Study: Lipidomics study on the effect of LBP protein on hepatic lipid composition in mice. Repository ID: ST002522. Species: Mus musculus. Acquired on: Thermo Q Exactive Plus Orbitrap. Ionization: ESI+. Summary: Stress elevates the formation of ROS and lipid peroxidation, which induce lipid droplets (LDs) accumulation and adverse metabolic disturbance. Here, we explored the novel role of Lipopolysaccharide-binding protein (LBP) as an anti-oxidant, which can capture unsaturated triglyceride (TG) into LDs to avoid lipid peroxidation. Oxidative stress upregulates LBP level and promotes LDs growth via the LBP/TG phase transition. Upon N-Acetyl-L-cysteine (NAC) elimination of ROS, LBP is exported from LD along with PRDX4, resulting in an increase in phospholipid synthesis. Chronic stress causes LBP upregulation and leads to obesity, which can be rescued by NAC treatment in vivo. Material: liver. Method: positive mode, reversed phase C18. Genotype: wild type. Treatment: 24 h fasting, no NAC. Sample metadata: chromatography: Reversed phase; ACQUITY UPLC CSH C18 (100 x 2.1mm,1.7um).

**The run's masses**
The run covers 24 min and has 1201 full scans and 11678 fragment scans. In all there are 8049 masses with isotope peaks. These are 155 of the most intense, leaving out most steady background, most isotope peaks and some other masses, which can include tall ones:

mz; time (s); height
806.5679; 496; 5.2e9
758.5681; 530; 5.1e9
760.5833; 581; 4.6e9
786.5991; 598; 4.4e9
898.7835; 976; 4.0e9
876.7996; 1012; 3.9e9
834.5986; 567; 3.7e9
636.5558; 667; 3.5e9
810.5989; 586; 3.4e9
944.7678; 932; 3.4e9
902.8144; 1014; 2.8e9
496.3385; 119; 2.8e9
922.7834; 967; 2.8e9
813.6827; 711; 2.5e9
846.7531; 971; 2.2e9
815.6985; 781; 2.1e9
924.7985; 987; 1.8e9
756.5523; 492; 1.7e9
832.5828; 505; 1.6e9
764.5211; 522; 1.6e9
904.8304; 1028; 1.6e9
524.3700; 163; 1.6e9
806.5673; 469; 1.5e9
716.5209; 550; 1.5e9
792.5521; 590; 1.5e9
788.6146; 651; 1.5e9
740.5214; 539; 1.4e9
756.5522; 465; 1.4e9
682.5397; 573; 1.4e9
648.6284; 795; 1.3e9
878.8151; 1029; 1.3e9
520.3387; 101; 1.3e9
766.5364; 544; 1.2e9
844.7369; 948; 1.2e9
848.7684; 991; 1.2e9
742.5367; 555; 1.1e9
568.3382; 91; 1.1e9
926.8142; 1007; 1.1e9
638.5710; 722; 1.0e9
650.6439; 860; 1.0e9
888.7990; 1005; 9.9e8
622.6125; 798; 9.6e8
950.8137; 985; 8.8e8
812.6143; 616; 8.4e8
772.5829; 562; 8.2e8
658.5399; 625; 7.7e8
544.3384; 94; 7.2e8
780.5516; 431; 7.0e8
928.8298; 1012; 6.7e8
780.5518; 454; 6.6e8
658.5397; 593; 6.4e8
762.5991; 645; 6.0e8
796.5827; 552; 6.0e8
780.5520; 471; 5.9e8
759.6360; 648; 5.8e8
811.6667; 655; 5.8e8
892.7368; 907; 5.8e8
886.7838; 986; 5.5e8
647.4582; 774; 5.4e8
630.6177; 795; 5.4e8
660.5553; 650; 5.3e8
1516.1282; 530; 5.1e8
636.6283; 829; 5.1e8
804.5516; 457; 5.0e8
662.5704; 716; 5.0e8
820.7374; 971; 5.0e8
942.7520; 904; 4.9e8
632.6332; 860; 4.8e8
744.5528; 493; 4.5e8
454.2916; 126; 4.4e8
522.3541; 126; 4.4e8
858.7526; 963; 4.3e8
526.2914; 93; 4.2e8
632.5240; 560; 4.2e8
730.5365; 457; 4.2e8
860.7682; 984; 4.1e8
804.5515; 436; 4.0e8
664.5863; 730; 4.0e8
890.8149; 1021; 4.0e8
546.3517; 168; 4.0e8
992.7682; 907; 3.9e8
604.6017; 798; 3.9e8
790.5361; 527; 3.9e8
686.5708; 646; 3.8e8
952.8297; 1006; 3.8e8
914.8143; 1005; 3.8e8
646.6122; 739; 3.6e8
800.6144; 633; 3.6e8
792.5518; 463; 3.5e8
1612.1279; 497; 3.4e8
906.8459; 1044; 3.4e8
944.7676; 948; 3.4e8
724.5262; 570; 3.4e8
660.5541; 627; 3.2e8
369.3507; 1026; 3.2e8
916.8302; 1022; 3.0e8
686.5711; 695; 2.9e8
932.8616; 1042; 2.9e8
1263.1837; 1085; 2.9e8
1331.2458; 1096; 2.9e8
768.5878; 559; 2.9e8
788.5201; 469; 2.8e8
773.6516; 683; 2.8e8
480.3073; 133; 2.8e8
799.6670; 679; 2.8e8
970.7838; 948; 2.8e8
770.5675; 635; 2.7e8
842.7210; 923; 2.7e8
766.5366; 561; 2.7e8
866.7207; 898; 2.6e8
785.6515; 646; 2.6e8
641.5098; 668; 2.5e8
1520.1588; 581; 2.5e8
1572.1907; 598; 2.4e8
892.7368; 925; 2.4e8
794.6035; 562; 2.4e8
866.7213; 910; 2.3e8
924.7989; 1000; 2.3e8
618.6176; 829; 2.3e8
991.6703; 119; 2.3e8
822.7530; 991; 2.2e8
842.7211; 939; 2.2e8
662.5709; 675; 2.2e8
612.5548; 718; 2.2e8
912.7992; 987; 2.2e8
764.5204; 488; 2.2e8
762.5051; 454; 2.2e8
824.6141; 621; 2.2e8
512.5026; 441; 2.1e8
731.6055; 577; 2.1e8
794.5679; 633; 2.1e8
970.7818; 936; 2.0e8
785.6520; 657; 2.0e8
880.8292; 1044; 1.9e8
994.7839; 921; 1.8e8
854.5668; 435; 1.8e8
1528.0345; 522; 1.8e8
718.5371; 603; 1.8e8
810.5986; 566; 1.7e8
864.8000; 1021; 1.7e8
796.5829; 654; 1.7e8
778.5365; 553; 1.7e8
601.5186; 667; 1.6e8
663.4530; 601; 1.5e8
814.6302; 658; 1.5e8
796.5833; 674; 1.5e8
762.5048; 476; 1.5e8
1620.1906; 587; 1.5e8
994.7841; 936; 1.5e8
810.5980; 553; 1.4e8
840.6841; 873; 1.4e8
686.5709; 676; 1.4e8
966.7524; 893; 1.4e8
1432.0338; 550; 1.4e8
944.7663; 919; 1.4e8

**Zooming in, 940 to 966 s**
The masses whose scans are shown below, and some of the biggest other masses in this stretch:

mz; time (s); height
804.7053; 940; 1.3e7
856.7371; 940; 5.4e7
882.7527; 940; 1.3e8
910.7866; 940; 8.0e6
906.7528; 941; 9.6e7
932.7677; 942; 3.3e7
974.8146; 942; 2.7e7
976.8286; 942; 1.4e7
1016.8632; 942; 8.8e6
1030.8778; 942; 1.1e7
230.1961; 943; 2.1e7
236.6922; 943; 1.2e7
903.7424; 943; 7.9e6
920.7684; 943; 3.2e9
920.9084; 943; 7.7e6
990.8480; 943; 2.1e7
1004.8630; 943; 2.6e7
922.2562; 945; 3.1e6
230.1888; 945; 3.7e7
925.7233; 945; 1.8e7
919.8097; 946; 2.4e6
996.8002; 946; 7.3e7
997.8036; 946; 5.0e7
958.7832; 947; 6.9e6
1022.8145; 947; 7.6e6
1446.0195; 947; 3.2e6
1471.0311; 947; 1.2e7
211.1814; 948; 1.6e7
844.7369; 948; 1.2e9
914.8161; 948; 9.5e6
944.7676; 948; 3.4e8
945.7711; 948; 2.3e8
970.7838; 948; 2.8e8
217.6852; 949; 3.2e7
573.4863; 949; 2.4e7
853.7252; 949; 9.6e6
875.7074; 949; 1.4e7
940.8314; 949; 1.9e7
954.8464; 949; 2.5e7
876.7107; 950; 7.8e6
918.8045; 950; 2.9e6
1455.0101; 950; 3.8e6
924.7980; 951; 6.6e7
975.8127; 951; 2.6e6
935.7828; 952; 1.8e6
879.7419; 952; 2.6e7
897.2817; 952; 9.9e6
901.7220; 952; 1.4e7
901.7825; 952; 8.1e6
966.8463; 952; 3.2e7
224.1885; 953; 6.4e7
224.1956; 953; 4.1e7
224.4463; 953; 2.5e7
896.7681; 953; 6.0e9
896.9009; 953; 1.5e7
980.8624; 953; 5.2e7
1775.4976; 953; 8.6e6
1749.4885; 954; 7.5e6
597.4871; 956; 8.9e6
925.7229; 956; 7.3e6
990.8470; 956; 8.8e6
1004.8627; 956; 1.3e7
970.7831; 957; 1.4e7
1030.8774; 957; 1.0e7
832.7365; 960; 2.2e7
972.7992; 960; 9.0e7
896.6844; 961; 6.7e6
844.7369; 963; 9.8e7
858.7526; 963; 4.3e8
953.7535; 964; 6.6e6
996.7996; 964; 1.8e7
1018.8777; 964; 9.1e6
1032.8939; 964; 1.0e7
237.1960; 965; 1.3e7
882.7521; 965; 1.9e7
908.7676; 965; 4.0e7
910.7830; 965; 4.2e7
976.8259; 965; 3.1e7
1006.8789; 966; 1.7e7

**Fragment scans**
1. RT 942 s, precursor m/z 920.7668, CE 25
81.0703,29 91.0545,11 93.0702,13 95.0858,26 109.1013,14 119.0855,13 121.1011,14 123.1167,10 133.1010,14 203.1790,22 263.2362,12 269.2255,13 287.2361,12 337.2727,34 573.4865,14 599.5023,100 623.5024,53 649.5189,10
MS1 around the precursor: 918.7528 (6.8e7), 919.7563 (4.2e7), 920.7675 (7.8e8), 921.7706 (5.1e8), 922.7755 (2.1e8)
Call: Lipid: TG 56:8 (C59H98O6, [M+NH4]+). Sum composition; the individual chains are not resolved.
Annotated peaks:
81.0703: C6H9+
91.0545: C7H7+
93.0702: C7H9+
95.0858: C7H11+
109.1013: C8H13+
119.0855: C9H11+
121.1011: C9H13+
123.1167: C9H15+
133.1010: C10H13+
203.1790: C15H23+
263.2362: C18H31O+
287.2361: C20H31O+
573.4865: C37H65O4+
599.5023: C39H67O4+
623.5024: C41H67O4+
649.5189: C43H69O4+

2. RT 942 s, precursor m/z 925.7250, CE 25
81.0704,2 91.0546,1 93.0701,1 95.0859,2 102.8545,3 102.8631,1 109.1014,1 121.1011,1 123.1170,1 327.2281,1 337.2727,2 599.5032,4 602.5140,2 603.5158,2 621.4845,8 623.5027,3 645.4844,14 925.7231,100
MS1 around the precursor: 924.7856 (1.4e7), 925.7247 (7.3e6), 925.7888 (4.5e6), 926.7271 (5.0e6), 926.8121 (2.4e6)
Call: Appears at about the same time as scan 1, and the two masses fit one molecule, C59H98O6, as [M+NH4]+ there and [M+Na]+ here. The ion is then C59H98NaO6+.
Annotated peaks:
81.0704: C6H9+
91.0546: C7H7+
93.0701: C7H9+
95.0859: C7H11+
109.1014: C8H13+
121.1011: C9H13+
123.1170: C9H15+
337.2727: C19H38NaO3+
603.5158: C42H67O2+
621.4845: C39H66NaO4+
645.4844: C41H66NaO4+
925.7231: precursor

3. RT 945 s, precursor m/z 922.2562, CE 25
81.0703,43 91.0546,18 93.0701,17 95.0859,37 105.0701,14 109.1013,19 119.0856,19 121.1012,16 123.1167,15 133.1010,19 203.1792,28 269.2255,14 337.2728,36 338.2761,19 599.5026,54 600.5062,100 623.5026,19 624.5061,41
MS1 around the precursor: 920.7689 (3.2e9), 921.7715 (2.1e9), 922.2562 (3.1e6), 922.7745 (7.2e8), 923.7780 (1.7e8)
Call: Low-mass fragments fit 133.1010 C10H13+, 123.1167 C9H15+, 121.1012 C9H13+, 119.0856 C9H11+, 109.1013 C8H13+, 105.0701 C8H9+, 95.0859 C7H11+, 93.0701 C7H9+, 91.0546 C7H7+, 81.0703 C6H9+. The spectrum may be mixed.

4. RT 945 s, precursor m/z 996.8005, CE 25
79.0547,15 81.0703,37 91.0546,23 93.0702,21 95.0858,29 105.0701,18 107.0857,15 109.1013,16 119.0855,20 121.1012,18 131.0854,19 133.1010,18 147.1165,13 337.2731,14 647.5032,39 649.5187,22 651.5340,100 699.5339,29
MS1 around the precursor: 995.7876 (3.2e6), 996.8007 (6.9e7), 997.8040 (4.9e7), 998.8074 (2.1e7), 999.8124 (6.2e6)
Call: Lipid: TG 62:12 (C65H102O6, [M+NH4]+).
Annotated peaks:
79.0547: C6H7+
81.0703: C6H9+
91.0546: C7H7+
93.0702: C7H9+
95.0858: C7H11+
105.0701: C8H9+
107.0857: C8H11+
109.1013: C8H13+
119.0855: C9H11+
121.1012: C9H13+
131.0854: C10H11+
133.1010: C10H13+
147.1165: C11H15+
337.2731: C21H37O3+
647.5032: C43H67O4+
649.5187: C43H69O4+
651.5340: C43H71O4+
699.5339: C47H71O4+

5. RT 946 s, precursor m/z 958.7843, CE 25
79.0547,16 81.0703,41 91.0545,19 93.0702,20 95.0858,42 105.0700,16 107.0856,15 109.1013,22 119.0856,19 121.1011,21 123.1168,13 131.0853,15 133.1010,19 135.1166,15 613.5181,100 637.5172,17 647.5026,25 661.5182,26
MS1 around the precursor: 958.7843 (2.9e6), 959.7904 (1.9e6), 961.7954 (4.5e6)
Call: Lipid: TG 59:10 (C62H100O6, [M+NH4]+).
Annotated peaks:
79.0547: C6H7+
81.0703: C6H9+
91.0545: C7H7+
93.0702: C7H9+
95.0858: C7H11+
105.0700: C8H9+
107.0856: C8H11+
109.1013: C8H13+
119.0856: C9H11+
121.1011: C9H13+
123.1168: C9H15+
131.0853: C10H11+
133.1010: C10H13+
135.1166: C10H15+
613.5181: C40H69O4+
637.5172: C42H69O4+
647.5026: C43H67O4+
661.5182: C44H69O4+

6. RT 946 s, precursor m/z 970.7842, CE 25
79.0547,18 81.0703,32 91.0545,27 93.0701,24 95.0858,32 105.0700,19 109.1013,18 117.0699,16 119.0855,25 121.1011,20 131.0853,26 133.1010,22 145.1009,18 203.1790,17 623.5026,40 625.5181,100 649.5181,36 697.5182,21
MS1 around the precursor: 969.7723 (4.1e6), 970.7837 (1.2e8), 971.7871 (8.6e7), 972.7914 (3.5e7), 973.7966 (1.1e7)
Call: triacylglycerol; TG 60:11; C63H100O6; [M+NH4]+.
Annotated peaks:
79.0547: C6H7+
81.0703: C6H9+
91.0545: C7H7+
93.0701: C7H9+
95.0858: C7H11+
105.0700: C8H9+
109.1013: C8H13+
117.0699: C9H9+
119.0855: C9H11+
121.1011: C9H13+
131.0853: C10H11+
133.1010: C10H13+
145.1009: C11H13+
203.1790: C15H23+
623.5026: C41H67O4+
625.5181: C41H69O4+
649.5181: C43H69O4+
697.5182: C47H69O4+

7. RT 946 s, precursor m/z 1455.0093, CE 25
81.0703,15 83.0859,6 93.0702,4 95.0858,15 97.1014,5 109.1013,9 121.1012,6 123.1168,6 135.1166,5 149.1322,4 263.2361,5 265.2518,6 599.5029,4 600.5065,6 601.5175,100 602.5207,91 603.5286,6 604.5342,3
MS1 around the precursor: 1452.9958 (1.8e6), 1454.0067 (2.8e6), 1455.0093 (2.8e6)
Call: Best ion formula, uncertain: C81H147O17P2+. The selected precursor is its M+1 isotope peak.

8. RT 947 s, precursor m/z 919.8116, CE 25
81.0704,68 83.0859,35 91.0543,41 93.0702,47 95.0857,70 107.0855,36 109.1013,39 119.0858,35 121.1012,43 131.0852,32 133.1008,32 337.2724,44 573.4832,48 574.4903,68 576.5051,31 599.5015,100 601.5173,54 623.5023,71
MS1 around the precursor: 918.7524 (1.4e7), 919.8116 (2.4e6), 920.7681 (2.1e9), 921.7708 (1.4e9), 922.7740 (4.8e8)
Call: Best ion formula, uncertain: C57H108NO7+. The selected precursor is its M+1 isotope peak. (p = 0.79) The spectrum may be mixed.

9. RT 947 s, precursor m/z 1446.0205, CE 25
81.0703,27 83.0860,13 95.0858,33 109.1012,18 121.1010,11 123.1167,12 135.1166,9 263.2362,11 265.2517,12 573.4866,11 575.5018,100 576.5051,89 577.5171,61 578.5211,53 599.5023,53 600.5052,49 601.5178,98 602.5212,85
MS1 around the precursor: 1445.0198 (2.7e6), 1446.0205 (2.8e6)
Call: Ion formula C79H148NO17P2+; adduct and structure open. The selected precursor is its M+1 isotope peak.

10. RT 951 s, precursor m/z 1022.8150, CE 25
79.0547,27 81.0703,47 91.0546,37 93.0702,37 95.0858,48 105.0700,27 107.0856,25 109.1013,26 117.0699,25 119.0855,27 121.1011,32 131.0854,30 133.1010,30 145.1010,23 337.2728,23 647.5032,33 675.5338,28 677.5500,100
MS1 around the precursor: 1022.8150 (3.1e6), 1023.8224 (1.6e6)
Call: Best ion formula, uncertain: C67H108NO6+.
Annotated peaks:
79.0547: C6H7+
81.0703: C6H9+
91.0546: C7H7+
93.0702: C7H9+
95.0858: C7H11+
105.0700: C8H9+
107.0856: C8H11+
109.1013: C8H13+
117.0699: C9H9+
119.0855: C9H11+
121.1011: C9H13+
131.0854: C10H11+
133.1010: C10H13+
145.1010: C11H13+
337.2728: C21H37O3+
647.5032: C43H67O4+
675.5338: C45H71O4+
677.5500: C45H73O4+

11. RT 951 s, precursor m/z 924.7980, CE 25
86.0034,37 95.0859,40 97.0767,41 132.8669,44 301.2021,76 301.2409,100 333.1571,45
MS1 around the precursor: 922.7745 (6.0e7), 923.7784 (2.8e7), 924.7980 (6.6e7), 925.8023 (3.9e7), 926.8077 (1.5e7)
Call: Best ion formula, uncertain: C59H106NO6+. (p = 0.81). Likely class: Glycerolipids.
Annotated peaks:
95.0859: C7H11+
301.2021: C16H29O5+
301.2409: C20H31NO+•
333.1571: C18H23NO5+•

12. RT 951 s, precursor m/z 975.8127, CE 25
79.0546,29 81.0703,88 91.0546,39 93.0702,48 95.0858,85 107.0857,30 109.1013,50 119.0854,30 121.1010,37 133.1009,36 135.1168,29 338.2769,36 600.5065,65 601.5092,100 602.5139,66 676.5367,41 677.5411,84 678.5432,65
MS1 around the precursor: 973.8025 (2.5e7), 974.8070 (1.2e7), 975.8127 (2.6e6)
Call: Best ion formula, uncertain: C62H107N2O6+. This ion alone may not settle the call. (p = 0.54).
Annotated peaks:
79.0546: C6H7+
81.0703: C6H9+
91.0546: C7H7+
93.0702: C7H9+
95.0858: C7H11+
107.0857: C8H11+
109.1013: C8H13+
119.0854: C9H11+
121.1010: C9H13+
133.1009: C10H13+
135.1168: C10H15+
601.5092: C41H65N2O+
602.5139: C38H68NO4+
676.5367: C40H72N2O6+•
677.5411: C44H71NO4+•

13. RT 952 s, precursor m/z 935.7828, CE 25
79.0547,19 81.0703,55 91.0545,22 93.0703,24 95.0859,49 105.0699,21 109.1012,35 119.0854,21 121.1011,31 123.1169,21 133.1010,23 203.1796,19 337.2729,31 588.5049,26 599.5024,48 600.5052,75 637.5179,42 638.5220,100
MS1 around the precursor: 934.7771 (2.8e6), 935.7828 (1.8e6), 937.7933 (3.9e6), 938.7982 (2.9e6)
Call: Ion formula C59H103N2O6+; adduct and structure open. This ion alone may not settle the call. (p = 0.96).
Annotated peaks:
79.0547: C6H7+
81.0703: C6H9+
91.0545: C7H7+
93.0703: C7H9+
95.0859: C7H11+
105.0699: C8H9+
109.1012: C8H13+
119.0854: C9H11+
121.1011: C9H13+
123.1169: C9H15+
133.1010: C10H13+
203.1796: C15H23+
337.2729: C21H37O3+
588.5049: C40H64N2O+•
600.5052: C41H64N2O+•
638.5220: C37H70N2O6+•

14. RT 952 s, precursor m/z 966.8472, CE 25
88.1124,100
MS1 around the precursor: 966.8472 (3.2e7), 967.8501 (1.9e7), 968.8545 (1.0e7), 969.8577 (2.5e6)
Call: Best ion formula, uncertain: C62H112NO6+. (p = 0.82)

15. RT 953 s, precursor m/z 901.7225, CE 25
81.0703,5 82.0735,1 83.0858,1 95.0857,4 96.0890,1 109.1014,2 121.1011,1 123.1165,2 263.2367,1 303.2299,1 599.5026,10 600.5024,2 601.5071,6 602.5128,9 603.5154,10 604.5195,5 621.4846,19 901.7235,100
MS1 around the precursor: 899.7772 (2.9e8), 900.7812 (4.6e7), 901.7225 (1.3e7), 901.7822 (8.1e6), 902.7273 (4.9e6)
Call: Best ion formula, uncertain: C57H98NaO6+.
Annotated peaks:
81.0703: C6H9+
83.0858: C6H11+
95.0857: C7H11+
109.1014: C8H13+
121.1011: C9H13+
123.1165: C9H15+
263.2367: C18H31O+
303.2299: C18H32NaO2+
603.5154: C42H67O2+
604.5195: C40H69NaO2+•
621.4846: C39H66NaO4+
901.7235: precursor

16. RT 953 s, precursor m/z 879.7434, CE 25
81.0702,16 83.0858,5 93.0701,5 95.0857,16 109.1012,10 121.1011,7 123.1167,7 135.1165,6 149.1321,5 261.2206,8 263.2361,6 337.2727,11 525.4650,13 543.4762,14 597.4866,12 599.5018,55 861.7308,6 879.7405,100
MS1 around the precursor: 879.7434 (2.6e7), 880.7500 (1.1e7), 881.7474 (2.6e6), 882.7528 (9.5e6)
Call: Comes out with scan 15, and the two masses fit one molecule, C57H98O6, as [M+Na]+ there and [M+H]+ here. That would make the ion C57H99O6+.
Annotated peaks:
81.0702: C6H9+
83.0858: C6H11+
93.0701: C7H9+
95.0857: C7H11+
109.1012: C8H13+
121.1011: C9H13+
123.1167: C9H15+
135.1165: C10H15+
149.1321: C11H17+
261.2206: C18H29O+
543.4762: C36H63O3+
597.4866: C39H65O4+
599.5018: C39H67O4+
861.7308: C57H97O5+ (loss of H2O)
879.7405: precursor

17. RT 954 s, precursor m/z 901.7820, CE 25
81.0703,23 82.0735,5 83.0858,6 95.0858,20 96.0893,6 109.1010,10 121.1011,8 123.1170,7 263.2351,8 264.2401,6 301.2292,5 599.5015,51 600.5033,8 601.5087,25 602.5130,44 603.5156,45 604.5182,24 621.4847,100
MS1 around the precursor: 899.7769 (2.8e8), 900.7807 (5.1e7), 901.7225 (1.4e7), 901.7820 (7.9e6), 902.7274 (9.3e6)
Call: Best ion formula, uncertain: C57H105O7+. This ion alone may not settle the call. The spectrum may be mixed.

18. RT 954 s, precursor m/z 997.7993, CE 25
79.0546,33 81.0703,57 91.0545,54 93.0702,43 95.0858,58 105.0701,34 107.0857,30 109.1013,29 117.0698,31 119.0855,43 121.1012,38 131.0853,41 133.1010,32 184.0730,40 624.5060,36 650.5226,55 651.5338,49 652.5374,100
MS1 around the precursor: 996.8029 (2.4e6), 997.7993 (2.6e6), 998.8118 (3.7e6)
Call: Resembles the [M+NH4]+ spectrum of TG 62:12 (m/z 996.8015); the precursor differs by +N -CH. So [M+NH4]+ of C64H101NO6. The formula is firmer than the structure.
Annotated peaks:
91.0545: C7H7+
93.0702: C7H9+
95.0858: C7H11+
105.0701: C8H9+
107.0857: C8H11+
109.1013: C8H13+
117.0698: C9H9+
119.0855: C9H11+
121.1012: C9H13+
131.0853: C10H11+
133.1010: C10H13+
624.5060: C36H68N2O6+•
650.5226: C38H70N2O6+•
652.5374: C38H72N2O6+•

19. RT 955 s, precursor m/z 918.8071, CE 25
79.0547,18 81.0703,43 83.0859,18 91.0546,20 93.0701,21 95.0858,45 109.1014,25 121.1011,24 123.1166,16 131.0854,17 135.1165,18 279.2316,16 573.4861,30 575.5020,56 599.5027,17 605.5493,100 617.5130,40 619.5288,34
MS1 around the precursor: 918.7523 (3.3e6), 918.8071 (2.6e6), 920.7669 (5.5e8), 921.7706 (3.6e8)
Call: Likely formula C57H104O7 ([M+NH4]+, ion C57H108NO7+). (p = 0.73) The spectrum may be mixed.
Annotated peaks:
79.0547: C6H7+
81.0703: C6H9+
83.0859: C6H11+
91.0546: C7H7+
93.0701: C7H9+
95.0858: C7H11+
109.1014: C8H13+
121.1011: C9H13+
123.1166: C9H15+
131.0854: C10H11+
135.1165: C10H15+
279.2316: C18H31O2+
573.4861: C37H65O4+
575.5020: C37H67O4+
605.5493: C39H73O4+
617.5130: C39H69O5+
619.5288: C39H71O5+

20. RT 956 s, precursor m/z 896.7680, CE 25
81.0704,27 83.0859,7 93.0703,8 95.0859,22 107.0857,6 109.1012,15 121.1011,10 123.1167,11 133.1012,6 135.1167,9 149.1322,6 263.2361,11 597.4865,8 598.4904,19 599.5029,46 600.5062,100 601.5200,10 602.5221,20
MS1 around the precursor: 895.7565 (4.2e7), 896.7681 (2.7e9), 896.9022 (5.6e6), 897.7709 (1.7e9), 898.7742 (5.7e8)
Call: Elutes with scan 16, and together they fit one molecule, C57H98O6, as [M+H]+ there and [M+NH4]+ here. Level 3: TG 54:6 | C57H98O6 | [M+NH4]+. Only the total of carbons and double bonds is known.
Annotated peaks:
81.0704: C6H9+
83.0859: C6H11+
93.0703: C7H9+
95.0859: C7H11+
107.0857: C8H11+
109.1012: C8H13+
121.1011: C9H13+
123.1167: C9H15+
133.1012: C10H13+
135.1167: C10H15+
149.1322: C11H17+
597.4865: C39H65O4+
599.5029: C39H67O4+
601.5200: C39H69O4+

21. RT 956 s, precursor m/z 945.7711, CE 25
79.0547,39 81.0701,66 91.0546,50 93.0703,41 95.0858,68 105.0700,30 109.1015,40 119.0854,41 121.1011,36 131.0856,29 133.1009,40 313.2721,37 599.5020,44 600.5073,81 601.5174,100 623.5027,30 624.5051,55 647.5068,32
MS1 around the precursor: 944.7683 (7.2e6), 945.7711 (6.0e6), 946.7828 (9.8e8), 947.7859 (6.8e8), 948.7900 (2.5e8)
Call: Ion formula C61H102NO6+; adduct and structure open. (p = 0.97) Likely class: Glycerolipids. The selected precursor is its M+1 isotope peak.

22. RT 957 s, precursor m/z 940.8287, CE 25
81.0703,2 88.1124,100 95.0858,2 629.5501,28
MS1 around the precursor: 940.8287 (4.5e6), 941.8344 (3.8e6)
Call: Best ion formula, uncertain: C60H110NO6+. (p = 0.74).
Annotated peaks:
629.5501: C41H73O4+

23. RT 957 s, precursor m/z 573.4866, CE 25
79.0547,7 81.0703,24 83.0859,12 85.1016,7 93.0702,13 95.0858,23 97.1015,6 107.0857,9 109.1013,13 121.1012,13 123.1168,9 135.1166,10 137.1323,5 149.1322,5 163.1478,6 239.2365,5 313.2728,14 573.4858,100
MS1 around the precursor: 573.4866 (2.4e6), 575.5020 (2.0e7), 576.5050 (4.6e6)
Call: Best ion formula, uncertain: C37H65O4+. (p = 0.71).
Annotated peaks:
79.0547: C6H7+
81.0703: C6H9+
83.0859: C6H11+
85.1016: C6H13+
93.0702: C7H9+
95.0858: C7H11+
97.1015: C7H13+
107.0857: C8H11+
109.1013: C8H13+
121.1012: C9H13+
123.1168: C9H15+
135.1166: C10H15+
137.1323: C10H17+
149.1322: C11H17+
163.1478: C12H19+
239.2365: C16H31O+
313.2728: C19H37O3+
573.4858: precursor

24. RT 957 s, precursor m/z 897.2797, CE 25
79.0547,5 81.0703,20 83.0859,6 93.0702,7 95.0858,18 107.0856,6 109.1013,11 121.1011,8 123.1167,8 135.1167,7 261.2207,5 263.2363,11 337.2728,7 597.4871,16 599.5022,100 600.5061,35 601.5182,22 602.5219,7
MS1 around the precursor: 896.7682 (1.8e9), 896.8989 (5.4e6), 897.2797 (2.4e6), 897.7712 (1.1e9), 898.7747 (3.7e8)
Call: Low-mass fragments fit 135.1167 C10H15+, 123.1167 C9H15+, 121.1011 C9H13+, 109.1013 C8H13+, 107.0856 C8H11+, 95.0858 C7H11+, 93.0702 C7H9+, 83.0859 C6H11+, 81.0703 C6H9+, 79.0547 C6H7+. The spectrum may be mixed.

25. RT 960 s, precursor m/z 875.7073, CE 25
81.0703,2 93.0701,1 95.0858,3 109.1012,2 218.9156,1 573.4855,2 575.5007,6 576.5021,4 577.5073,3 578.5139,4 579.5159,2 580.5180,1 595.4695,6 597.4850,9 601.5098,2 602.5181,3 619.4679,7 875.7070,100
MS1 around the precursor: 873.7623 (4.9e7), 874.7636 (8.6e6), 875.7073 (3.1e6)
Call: Low-mass fragments fit 109.1012 C8H13+, 95.0858 C7H11+, 93.0701 C7H9+, 81.0703 C6H9+.

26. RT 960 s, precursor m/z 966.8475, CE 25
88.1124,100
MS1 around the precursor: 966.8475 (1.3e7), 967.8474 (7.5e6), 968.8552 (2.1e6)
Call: Best ion formula, uncertain: C62H112NO6+. (p = 0.82)

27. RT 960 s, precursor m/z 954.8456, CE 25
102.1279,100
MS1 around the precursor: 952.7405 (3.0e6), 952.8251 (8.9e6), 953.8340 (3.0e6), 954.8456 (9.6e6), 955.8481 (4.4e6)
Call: Best ion formula, uncertain: C61H112NO6+. A better scan would help confirm this. (p = 0.71)

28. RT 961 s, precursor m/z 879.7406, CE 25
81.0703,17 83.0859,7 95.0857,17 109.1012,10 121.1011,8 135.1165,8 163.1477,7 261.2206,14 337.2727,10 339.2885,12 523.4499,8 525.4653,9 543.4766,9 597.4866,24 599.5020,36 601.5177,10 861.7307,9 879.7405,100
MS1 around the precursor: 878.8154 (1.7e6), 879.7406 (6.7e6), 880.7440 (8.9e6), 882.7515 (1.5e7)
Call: Elutes with scan 20, and the two masses fit one molecule, C57H98O6, as [M+NH4]+ there and [M+H]+ here. Without that clue: Neutral losses: H2O to 861.7307. Low-mass fragments fit 163.1477 C12H19+, 135.1165 C10H15+, 121.1011 C9H13+, 109.1012 C8H13+, 95.0857 C7H11+, 83.0859 C6H11+, 81.0703 C6H9+.

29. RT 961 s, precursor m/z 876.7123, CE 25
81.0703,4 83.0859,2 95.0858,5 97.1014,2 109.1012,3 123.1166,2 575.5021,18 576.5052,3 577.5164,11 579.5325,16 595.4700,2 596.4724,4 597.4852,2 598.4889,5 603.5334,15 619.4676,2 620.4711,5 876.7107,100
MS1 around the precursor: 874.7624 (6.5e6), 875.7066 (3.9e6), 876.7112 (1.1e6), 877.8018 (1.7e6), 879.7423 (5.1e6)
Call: Best ion formula, uncertain: C55H96NaO6+.

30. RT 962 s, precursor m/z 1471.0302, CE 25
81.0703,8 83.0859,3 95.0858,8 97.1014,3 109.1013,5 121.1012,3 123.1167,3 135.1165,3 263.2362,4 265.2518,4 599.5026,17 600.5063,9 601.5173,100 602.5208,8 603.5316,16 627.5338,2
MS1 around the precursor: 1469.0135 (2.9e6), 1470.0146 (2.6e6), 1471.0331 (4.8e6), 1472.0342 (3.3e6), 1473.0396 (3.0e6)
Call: Ion formula C81H148NO17P2+; adduct and structure open. The selected precursor is its M+2 isotope peak.

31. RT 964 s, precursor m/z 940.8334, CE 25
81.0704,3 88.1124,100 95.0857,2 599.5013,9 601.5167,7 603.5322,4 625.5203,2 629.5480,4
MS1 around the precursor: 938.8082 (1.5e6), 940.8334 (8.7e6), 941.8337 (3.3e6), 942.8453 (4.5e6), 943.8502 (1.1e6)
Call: Best ion formula, uncertain: C60H110NO6+. (p = 0.74)

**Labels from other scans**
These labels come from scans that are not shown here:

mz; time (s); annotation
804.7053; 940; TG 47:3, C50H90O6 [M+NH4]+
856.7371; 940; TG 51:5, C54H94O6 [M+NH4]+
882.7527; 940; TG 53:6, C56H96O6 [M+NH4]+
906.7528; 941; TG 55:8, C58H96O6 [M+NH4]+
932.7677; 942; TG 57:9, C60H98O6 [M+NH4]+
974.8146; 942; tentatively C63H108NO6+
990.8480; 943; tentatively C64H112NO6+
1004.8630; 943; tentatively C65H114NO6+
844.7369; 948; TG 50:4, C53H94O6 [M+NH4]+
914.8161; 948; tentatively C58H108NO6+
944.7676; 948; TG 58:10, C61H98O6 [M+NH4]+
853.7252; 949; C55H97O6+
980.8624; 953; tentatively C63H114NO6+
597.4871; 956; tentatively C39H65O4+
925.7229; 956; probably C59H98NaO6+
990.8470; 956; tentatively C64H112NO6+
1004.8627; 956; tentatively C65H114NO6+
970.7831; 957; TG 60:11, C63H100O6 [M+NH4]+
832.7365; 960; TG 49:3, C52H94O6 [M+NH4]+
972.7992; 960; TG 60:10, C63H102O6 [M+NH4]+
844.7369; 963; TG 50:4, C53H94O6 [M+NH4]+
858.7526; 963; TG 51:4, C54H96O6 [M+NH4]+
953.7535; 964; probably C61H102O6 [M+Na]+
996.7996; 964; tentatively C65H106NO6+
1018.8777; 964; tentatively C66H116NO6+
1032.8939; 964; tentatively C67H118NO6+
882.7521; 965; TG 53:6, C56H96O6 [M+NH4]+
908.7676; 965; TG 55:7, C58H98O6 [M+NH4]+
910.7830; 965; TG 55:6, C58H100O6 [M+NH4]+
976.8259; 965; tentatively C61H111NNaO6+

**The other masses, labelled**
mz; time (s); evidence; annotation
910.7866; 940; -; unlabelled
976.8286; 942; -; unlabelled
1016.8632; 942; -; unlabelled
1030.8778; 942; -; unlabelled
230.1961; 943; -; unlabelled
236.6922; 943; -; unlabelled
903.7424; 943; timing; probably [M+H]+ of the molecule that gives 920.7684 (TG 56:8)
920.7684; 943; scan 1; TG 56:8, C59H98O6 [M+NH4]+
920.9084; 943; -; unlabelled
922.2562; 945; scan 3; unlabelled
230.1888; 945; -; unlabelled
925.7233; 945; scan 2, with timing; probably [M+Na]+ of the molecule that gives 920.7684 (TG 56:8)
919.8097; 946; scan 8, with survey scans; probably an isotope peak of 918.8045
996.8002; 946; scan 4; TG 62:12, C65H102O6 [M+NH4]+
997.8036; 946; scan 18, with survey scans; probably an isotope peak of 996.8002, and not the ion that its scan alone suggests
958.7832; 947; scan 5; TG 59:10, C62H100O6 [M+NH4]+
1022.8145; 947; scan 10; tentatively C67H108NO6+
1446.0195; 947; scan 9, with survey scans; probably an isotope peak of 1445.0162
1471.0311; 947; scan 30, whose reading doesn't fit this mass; unlabelled
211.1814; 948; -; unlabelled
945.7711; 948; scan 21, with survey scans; probably an isotope peak of 944.7676
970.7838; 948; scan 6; TG 60:11, C63H100O6 [M+NH4]+
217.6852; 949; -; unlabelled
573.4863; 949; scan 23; tentatively C37H65O4+
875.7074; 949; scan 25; unlabelled
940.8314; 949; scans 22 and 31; tentatively C60H110NO6+
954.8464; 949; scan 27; tentatively C61H112NO6+
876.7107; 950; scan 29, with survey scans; probably an isotope peak of 875.7074
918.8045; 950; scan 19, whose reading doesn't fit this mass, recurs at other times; unlabelled (perhaps background, or a peak's tail)
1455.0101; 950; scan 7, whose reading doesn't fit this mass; unlabelled
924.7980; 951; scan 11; tentatively C59H106NO6+
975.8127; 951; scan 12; tentatively C62H107N2O6+
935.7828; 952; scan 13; probably C59H103N2O6+
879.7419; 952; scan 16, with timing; probably [M+H]+ of the molecule that gives 896.7681 (TG 54:6)
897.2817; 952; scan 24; unlabelled
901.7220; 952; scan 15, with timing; probably [M+Na]+ of the molecule that gives 896.7681 (TG 54:6)
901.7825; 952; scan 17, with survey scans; probably an isotope peak of 896.7681, and not the ion that its scan alone suggests
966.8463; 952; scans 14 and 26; tentatively C62H112NO6+
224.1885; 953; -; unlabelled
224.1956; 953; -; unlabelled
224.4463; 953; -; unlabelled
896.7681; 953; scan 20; TG 54:6, C57H98O6 [M+NH4]+
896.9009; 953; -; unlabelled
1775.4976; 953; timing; probably [2M+NH4]+ of the molecule that gives 896.7681 (TG 54:6)
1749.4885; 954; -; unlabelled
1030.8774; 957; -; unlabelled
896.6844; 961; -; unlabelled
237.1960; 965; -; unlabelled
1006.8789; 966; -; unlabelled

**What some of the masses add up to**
- At 943 s, 3 masses probably come from one molecule, TG 56:8 (C59H98O6): 920.7684 [M+NH4]+, 903.7424 [M+H]+ and 925.7233 [M+Na]+.
- At 953 s, 4 masses probably come from one molecule, TG 54:6 (C57H98O6): 896.7681 [M+NH4]+, 879.7419 [M+H]+, 901.7220 [M+Na]+ and 1775.4976 [2M+NH4]+.